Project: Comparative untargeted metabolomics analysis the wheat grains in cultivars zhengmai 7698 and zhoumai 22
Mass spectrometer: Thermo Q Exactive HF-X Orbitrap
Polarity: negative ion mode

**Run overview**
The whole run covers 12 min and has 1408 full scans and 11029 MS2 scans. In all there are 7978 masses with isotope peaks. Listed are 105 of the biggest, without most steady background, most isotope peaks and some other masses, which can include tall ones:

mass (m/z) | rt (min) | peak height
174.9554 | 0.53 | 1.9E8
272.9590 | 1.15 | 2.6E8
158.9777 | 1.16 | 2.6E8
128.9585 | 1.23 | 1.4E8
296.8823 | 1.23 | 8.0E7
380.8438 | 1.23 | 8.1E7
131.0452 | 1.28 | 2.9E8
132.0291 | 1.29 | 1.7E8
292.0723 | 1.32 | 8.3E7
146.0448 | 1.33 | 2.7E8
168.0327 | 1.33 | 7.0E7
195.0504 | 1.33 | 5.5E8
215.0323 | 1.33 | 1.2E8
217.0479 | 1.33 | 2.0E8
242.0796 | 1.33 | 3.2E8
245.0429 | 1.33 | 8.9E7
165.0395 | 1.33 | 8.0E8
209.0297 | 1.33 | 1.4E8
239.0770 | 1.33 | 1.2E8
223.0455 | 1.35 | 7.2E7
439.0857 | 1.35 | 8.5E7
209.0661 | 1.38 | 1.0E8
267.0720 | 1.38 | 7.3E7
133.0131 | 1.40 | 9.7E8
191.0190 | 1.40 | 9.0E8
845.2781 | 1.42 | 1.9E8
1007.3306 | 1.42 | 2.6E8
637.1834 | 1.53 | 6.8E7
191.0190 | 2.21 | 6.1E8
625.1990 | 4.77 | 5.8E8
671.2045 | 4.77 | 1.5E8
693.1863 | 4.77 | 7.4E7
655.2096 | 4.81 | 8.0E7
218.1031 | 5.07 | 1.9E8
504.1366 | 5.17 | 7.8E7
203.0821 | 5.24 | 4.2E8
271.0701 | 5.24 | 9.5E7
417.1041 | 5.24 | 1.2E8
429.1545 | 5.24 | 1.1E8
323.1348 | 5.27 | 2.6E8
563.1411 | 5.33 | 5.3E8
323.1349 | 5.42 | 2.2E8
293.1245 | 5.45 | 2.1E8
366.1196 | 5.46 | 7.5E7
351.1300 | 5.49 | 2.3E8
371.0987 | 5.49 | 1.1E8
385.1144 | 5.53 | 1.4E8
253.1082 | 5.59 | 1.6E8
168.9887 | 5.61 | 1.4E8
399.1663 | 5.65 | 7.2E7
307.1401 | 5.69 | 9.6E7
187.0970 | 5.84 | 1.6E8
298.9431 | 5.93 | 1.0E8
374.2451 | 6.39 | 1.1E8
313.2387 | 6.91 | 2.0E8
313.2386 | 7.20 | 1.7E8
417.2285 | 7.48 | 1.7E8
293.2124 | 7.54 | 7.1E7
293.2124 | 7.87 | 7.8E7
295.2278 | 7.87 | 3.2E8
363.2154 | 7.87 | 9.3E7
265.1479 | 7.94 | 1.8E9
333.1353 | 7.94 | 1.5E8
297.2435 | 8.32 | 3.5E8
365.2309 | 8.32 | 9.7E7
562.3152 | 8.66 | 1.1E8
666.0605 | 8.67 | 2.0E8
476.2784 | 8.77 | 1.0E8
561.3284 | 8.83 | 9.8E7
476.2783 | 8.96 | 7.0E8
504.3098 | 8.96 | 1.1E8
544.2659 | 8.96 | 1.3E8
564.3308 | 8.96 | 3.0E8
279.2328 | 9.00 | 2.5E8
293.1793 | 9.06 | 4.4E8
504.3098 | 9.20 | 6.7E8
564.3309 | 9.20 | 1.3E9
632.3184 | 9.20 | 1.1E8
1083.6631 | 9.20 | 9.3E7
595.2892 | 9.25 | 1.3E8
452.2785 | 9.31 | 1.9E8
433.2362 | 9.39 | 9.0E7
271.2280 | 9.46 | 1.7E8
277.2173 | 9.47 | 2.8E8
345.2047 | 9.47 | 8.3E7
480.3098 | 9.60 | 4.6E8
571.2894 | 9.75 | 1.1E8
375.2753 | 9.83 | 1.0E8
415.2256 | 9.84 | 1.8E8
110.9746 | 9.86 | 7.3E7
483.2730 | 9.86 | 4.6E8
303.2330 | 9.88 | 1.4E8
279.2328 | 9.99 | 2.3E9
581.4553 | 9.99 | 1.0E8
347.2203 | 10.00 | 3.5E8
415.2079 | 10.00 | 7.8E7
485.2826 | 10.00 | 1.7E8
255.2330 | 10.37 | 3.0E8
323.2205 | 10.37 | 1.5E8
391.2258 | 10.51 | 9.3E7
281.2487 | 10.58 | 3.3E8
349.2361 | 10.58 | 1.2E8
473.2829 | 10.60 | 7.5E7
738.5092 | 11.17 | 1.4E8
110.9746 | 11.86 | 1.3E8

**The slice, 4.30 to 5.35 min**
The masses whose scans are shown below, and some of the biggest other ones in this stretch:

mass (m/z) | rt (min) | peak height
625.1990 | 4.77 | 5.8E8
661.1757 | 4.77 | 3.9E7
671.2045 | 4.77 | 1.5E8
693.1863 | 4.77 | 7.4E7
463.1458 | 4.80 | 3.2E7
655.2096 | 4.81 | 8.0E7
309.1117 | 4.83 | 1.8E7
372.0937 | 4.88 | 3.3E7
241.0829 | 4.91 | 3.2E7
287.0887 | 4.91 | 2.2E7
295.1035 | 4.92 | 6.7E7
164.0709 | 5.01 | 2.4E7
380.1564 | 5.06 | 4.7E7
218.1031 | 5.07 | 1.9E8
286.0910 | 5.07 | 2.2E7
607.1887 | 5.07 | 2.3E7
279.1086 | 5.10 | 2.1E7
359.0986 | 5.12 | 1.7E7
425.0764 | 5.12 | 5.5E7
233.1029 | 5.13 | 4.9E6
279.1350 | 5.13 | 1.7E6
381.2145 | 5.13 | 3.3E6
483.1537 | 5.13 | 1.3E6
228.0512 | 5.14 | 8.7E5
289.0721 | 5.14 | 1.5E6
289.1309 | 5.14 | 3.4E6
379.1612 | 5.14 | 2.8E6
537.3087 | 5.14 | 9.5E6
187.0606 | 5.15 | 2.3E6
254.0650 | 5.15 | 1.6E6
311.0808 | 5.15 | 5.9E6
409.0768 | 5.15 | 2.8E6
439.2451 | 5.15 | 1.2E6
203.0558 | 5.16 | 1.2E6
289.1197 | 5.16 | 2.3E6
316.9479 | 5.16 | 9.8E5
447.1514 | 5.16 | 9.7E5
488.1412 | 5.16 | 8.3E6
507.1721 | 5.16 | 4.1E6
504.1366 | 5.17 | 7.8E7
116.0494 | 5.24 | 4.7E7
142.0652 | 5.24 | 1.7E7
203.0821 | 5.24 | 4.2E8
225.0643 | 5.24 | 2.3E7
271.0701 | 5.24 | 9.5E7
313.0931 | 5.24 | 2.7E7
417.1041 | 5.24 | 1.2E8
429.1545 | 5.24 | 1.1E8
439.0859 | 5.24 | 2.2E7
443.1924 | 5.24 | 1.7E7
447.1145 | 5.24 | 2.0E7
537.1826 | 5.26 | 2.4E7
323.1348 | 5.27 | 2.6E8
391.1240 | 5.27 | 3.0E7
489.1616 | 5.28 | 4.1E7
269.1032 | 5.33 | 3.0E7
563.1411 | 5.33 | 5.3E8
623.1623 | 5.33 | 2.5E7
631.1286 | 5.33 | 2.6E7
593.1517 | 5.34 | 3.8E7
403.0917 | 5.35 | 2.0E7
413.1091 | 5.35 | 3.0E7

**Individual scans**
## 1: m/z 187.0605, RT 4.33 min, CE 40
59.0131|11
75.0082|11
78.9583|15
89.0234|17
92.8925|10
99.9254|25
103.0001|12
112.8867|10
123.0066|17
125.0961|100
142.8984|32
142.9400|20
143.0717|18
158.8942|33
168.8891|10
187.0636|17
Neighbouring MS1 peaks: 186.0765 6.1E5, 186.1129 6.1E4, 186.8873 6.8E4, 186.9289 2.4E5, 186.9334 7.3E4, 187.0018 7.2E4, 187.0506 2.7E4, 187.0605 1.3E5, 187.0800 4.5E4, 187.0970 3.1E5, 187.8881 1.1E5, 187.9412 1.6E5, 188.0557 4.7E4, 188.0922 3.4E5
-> Unassigned. The spectrum may be mixed.

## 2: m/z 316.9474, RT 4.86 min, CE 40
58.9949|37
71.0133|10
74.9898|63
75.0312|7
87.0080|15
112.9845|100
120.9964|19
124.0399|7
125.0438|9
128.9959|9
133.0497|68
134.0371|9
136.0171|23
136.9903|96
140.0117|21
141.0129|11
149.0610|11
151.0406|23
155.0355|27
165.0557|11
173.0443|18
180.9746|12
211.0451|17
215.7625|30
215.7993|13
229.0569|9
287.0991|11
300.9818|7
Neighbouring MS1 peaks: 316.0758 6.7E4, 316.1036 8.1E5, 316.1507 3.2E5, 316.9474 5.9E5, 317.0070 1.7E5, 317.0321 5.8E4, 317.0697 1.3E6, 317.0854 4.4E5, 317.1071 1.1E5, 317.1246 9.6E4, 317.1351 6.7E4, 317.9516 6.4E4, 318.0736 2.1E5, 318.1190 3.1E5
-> Not annotated. The spectrum may be mixed.

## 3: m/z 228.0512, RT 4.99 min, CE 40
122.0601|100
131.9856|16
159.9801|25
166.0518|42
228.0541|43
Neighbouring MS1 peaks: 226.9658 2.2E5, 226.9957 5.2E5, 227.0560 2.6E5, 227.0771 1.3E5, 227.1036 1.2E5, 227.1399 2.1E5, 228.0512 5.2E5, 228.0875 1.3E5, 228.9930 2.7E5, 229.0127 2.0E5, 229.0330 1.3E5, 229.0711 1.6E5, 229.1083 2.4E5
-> Tentative composition C9H10NO6-.

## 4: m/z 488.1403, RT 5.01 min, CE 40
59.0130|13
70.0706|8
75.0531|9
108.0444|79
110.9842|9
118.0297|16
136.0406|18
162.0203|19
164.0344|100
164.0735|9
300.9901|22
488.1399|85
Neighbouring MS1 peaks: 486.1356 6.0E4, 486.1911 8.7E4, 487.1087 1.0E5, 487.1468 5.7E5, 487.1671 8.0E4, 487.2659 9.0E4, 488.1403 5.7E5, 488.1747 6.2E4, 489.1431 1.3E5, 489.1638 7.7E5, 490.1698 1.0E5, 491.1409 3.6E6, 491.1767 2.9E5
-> Assigned product ions: 164.0344 C8H6NO3-, 118.0297 C7H4NO-, 108.0444 C6H6NO-. Ion C20H26NO13-, likely [M-H]- of C20H27NO13; structure open.
Possible structures for C20H27NO13 [M-H]- (probability):
  O=C1Nc2ccccc2OC1OC1OC(CO)C(O)C(OC2OC(CO)C(O)C(O)C2O)C1O (in silico) (7%)
  O=C1Nc2ccccc2OC1OC1OC(CO)C(OC2OC(CO)C(O)C(O)C2O)C(O)C1O (in silico) (6%)
  O=C1Nc2ccccc2OC1OC1OC(COC2OC(CO)C(O)C(O)C2O)C(O)C(O)C1O (in silico) (3%)
  something else (84%)

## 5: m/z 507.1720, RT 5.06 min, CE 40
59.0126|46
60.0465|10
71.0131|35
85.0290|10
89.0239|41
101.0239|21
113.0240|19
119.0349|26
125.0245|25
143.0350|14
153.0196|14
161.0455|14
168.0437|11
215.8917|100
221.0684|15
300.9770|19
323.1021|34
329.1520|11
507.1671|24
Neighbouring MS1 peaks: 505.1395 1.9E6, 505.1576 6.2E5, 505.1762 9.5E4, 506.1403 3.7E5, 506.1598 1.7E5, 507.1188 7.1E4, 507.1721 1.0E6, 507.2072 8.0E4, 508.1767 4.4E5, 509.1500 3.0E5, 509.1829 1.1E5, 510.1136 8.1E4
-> Tentative composition C21H31O14-. A better scan would help confirm this.

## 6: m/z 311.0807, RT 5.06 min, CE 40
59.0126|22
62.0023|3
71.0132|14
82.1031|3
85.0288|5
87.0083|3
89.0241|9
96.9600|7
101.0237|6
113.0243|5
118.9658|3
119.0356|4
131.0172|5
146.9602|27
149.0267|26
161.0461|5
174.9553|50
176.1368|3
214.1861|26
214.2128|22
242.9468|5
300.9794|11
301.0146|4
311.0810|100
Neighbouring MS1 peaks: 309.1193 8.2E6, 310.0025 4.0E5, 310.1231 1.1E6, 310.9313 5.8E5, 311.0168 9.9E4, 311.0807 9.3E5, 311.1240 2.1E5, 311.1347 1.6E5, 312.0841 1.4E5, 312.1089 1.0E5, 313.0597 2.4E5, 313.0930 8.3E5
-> Mass differences fit C6H10O5 to 149.0267. The spectrum may be mixed.

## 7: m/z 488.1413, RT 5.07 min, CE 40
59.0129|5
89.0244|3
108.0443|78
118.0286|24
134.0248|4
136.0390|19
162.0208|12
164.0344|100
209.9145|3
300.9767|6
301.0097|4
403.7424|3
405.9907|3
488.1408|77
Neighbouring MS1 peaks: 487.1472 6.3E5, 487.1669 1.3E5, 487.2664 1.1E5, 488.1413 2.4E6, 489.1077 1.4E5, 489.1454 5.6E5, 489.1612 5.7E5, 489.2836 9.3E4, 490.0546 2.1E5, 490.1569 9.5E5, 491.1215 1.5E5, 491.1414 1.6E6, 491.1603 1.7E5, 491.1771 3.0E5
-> Mass differences fit C12H20O10 to 164.0344.

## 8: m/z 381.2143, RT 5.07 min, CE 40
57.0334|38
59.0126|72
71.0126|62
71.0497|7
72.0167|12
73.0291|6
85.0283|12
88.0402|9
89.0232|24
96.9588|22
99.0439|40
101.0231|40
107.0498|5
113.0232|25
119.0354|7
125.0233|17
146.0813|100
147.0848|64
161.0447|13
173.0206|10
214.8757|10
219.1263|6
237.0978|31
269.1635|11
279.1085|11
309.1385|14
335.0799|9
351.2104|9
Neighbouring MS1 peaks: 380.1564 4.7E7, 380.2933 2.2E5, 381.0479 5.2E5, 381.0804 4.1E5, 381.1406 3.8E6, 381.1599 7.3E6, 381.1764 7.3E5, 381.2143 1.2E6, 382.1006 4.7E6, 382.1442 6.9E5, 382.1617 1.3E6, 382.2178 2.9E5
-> No annotation. The spectrum may be mixed.

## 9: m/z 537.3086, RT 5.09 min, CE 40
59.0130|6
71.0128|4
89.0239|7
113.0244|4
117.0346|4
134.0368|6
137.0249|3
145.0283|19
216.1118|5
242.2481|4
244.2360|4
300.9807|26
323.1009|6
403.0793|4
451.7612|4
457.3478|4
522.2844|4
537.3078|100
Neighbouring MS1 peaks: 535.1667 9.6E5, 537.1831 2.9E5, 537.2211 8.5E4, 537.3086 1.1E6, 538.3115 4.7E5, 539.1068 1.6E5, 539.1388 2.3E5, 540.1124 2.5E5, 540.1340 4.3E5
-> Mass differences fit SO3 to 457.3478.

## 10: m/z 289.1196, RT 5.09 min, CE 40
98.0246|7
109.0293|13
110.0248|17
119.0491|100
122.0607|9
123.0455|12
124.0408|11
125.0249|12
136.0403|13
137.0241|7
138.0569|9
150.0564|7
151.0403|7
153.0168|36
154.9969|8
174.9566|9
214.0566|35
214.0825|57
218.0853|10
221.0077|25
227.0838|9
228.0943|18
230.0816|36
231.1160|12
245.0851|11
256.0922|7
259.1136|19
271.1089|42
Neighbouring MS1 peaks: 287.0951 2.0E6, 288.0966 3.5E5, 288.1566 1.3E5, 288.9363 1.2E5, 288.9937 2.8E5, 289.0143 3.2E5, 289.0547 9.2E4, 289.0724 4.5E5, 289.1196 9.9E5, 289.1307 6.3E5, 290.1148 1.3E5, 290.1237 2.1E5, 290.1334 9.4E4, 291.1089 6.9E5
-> Not annotated. The spectrum may be mixed.

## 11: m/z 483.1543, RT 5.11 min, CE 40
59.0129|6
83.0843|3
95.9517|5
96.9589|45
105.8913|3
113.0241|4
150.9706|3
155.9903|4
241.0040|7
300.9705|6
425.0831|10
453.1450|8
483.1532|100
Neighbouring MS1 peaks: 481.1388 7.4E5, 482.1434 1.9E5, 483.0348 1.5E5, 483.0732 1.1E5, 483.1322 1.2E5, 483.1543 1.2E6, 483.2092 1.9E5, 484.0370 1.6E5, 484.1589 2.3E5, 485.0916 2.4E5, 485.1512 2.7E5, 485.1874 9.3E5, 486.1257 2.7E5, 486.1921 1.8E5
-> Unassigned.

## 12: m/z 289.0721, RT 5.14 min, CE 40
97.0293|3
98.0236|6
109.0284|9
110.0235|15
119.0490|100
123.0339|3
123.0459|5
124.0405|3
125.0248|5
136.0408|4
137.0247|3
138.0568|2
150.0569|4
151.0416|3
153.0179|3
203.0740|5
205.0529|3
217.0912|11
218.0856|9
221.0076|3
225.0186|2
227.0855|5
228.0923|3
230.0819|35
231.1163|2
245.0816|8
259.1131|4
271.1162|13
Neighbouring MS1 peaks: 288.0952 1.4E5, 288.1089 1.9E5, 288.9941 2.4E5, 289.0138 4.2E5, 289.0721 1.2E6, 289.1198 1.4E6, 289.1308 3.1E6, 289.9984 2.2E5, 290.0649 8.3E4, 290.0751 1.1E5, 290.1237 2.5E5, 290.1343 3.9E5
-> No confident match or formula. The spectrum may be mixed.

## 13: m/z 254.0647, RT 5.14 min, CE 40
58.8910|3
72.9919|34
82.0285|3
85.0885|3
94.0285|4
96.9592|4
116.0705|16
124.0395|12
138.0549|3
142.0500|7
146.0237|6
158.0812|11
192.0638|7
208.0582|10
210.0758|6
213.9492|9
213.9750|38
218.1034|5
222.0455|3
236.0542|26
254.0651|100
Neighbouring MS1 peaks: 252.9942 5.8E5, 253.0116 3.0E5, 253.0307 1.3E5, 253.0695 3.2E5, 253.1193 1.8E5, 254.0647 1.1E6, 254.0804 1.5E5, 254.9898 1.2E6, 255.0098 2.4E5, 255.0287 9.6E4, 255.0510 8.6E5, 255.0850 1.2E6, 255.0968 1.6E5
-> Mass differences fit CH2O2 to 208.0582.

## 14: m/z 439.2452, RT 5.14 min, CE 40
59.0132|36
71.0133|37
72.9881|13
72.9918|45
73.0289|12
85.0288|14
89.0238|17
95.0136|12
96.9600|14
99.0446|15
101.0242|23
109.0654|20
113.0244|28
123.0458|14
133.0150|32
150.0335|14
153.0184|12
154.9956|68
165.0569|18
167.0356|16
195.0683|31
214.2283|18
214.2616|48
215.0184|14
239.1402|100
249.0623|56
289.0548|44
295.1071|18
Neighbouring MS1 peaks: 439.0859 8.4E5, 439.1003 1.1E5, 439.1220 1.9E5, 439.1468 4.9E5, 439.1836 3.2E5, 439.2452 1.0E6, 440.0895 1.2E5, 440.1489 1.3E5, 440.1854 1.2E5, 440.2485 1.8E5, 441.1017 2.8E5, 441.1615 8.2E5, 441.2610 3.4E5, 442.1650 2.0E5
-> Unknown. The spectrum may be mixed.

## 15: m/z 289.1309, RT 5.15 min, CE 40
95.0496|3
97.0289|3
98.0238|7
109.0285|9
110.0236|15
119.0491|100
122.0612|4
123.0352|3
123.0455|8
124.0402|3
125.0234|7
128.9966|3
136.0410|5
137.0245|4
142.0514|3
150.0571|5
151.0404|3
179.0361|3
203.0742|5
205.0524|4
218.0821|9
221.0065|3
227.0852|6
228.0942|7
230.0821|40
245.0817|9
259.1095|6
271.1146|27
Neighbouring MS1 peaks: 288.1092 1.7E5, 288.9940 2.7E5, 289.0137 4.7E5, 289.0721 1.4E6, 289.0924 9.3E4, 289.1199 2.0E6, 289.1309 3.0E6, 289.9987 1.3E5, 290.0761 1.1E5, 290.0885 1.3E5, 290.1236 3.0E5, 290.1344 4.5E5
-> Unassigned. The spectrum may be mixed.

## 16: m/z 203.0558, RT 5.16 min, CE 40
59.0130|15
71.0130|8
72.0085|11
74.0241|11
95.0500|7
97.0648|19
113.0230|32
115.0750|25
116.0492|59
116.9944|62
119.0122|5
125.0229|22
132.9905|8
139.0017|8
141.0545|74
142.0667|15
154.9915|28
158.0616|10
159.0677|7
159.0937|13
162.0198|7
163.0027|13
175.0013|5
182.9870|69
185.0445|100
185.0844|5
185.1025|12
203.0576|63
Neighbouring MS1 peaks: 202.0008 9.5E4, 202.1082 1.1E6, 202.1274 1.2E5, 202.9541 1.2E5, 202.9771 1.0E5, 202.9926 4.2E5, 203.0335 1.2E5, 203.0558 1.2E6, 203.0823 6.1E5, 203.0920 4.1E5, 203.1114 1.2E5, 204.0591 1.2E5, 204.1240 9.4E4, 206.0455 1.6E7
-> Mass differences fit H2O to 185.0445. The spectrum may be mixed.

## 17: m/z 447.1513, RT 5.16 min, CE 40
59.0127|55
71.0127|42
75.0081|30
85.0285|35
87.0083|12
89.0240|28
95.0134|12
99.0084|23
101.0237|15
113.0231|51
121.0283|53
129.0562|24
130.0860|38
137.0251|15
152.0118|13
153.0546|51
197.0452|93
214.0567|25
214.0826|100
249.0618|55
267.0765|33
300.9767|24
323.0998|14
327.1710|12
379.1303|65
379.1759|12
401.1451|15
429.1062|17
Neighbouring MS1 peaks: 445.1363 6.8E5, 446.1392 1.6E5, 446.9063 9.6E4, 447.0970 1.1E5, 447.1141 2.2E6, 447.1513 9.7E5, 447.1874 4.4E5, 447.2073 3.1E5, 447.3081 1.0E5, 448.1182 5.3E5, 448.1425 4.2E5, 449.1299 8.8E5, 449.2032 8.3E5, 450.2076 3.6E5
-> Ion formula C19H27O12-; adduct and structure open.

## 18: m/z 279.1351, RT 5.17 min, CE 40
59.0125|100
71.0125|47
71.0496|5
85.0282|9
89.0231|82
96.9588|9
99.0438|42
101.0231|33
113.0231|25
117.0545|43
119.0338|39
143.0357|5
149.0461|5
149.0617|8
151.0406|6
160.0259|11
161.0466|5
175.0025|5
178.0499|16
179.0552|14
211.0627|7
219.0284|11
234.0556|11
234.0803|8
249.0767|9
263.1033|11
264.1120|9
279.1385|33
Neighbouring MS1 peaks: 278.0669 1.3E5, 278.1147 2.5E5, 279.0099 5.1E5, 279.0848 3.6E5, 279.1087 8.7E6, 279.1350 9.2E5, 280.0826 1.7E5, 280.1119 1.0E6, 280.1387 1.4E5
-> Unknown. The spectrum may be mixed.

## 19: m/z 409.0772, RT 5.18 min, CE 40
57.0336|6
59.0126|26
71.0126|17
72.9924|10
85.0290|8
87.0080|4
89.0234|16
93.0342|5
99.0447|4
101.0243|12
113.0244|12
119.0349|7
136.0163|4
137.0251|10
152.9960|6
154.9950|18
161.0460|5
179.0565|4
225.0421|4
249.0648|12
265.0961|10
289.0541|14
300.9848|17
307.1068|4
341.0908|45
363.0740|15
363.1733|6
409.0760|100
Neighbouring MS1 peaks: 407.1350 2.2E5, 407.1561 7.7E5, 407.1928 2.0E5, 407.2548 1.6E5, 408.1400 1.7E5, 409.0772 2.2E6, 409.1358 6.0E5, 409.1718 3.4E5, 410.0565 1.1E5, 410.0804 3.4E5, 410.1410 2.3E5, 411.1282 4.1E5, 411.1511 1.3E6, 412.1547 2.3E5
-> Unassigned.

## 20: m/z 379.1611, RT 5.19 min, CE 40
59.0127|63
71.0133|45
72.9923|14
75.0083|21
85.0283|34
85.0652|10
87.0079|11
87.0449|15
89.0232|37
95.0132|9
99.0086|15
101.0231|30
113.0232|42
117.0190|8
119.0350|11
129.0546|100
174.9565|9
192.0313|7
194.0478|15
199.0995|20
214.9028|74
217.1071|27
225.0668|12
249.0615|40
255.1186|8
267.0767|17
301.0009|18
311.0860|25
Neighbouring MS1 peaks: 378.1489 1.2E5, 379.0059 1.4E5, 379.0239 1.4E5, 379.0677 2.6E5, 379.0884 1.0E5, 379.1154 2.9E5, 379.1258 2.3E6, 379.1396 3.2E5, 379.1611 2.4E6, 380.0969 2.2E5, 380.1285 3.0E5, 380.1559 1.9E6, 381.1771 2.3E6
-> No annotation. The spectrum may be mixed.

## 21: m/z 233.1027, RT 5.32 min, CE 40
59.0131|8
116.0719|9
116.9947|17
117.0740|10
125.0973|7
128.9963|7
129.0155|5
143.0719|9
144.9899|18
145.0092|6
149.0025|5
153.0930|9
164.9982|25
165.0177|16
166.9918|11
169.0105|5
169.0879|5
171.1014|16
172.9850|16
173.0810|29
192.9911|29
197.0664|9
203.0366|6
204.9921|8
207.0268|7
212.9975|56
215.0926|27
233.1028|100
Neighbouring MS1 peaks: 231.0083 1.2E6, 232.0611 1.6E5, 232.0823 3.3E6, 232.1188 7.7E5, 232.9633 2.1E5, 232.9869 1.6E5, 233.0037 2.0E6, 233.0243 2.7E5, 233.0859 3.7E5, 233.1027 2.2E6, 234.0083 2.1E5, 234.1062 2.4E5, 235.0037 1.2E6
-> Mass differences fit C2H4O2 to 173.0810. Tentative composition C10H17O6-. A better scan would help confirm this. The spectrum may be mixed.

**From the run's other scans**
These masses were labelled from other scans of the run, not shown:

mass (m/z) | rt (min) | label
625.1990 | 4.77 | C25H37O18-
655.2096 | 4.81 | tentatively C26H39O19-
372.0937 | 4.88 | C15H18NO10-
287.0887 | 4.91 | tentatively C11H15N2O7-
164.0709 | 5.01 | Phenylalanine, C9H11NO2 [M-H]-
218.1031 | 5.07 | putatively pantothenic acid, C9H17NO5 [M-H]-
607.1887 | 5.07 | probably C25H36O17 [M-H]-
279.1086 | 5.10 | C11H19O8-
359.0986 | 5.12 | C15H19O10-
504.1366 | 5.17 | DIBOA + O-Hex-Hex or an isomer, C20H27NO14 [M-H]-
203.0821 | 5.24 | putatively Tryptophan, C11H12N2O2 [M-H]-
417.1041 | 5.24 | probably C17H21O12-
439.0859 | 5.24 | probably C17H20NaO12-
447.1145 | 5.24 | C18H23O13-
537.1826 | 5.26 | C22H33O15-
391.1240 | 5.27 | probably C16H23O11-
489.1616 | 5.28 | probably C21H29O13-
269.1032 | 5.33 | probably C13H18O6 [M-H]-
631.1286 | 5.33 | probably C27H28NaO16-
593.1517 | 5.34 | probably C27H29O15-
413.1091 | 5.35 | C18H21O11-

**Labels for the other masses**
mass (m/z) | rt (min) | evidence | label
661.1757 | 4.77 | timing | probably [M+Cl]- of the molecule that gives 625.1990 (C25H38O18)
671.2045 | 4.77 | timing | probably [M+HCOO]- of the molecule that gives 625.1990 (C25H38O18)
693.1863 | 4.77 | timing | probably [M-H+HCOONa]- of the molecule that gives 625.1990 (C25H38O18)
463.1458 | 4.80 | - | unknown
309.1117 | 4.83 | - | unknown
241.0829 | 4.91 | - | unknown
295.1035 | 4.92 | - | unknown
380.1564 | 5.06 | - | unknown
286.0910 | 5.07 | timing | probably [M-H+HCOONa]- of the molecule that gives 218.1031 (putatively pantothenic acid)
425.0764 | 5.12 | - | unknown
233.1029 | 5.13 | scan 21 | tentatively C10H17O6- (the spectrum may be mixed)
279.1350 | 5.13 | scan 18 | unknown
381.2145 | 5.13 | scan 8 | unknown
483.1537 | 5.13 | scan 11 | unknown
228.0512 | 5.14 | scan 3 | tentatively C9H10NO6-
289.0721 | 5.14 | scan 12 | unknown
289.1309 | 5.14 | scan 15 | unknown
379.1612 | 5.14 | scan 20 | unknown
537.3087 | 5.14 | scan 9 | unknown
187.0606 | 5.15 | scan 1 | unknown
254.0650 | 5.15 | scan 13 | unknown
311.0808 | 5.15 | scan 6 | unknown
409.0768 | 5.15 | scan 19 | unknown
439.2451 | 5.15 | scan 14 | unknown
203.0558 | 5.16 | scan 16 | unknown
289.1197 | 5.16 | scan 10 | unknown
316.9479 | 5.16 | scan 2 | unknown
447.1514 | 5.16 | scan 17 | C19H27O12-
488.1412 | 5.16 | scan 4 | probably C20H27NO13 [M-H]-
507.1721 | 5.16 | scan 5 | tentatively C21H31O14-
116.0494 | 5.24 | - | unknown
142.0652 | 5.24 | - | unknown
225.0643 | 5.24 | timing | probably [M+Na-2H]- of the molecule that gives 203.0821 (putatively Tryptophan)
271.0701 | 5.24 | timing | probably [M-H+HCOONa]- of the molecule that gives 203.0821 (putatively Tryptophan)
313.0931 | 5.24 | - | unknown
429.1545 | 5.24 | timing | probably [2M+Na-2H]- of the molecule that gives 203.0821 (putatively Tryptophan)
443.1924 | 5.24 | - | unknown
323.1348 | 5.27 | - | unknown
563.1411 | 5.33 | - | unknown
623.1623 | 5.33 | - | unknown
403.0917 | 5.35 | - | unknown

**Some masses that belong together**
- At 4.77 min, 4 masses probably come from one molecule, C25H38O18: 625.1990 [M-H]-, 671.2045 [M+HCOO]-, 661.1757 [M+Cl]- and 693.1863 [M-H+HCOONa]-.
- At 5.07 min, 2 masses probably come from one molecule, putatively pantothenic acid (C9H17NO5): 218.1031 [M-H]- and 286.0910 [M-H+HCOONa]-.
- At 5.24 min, 4 masses probably come from one molecule, putatively Tryptophan (C11H12N2O2): 203.0821 [M-H]-, 225.0643 [M+Na-2H]-, 271.0701 [M-H+HCOONa]- and 429.1545 [2M+Na-2H]-.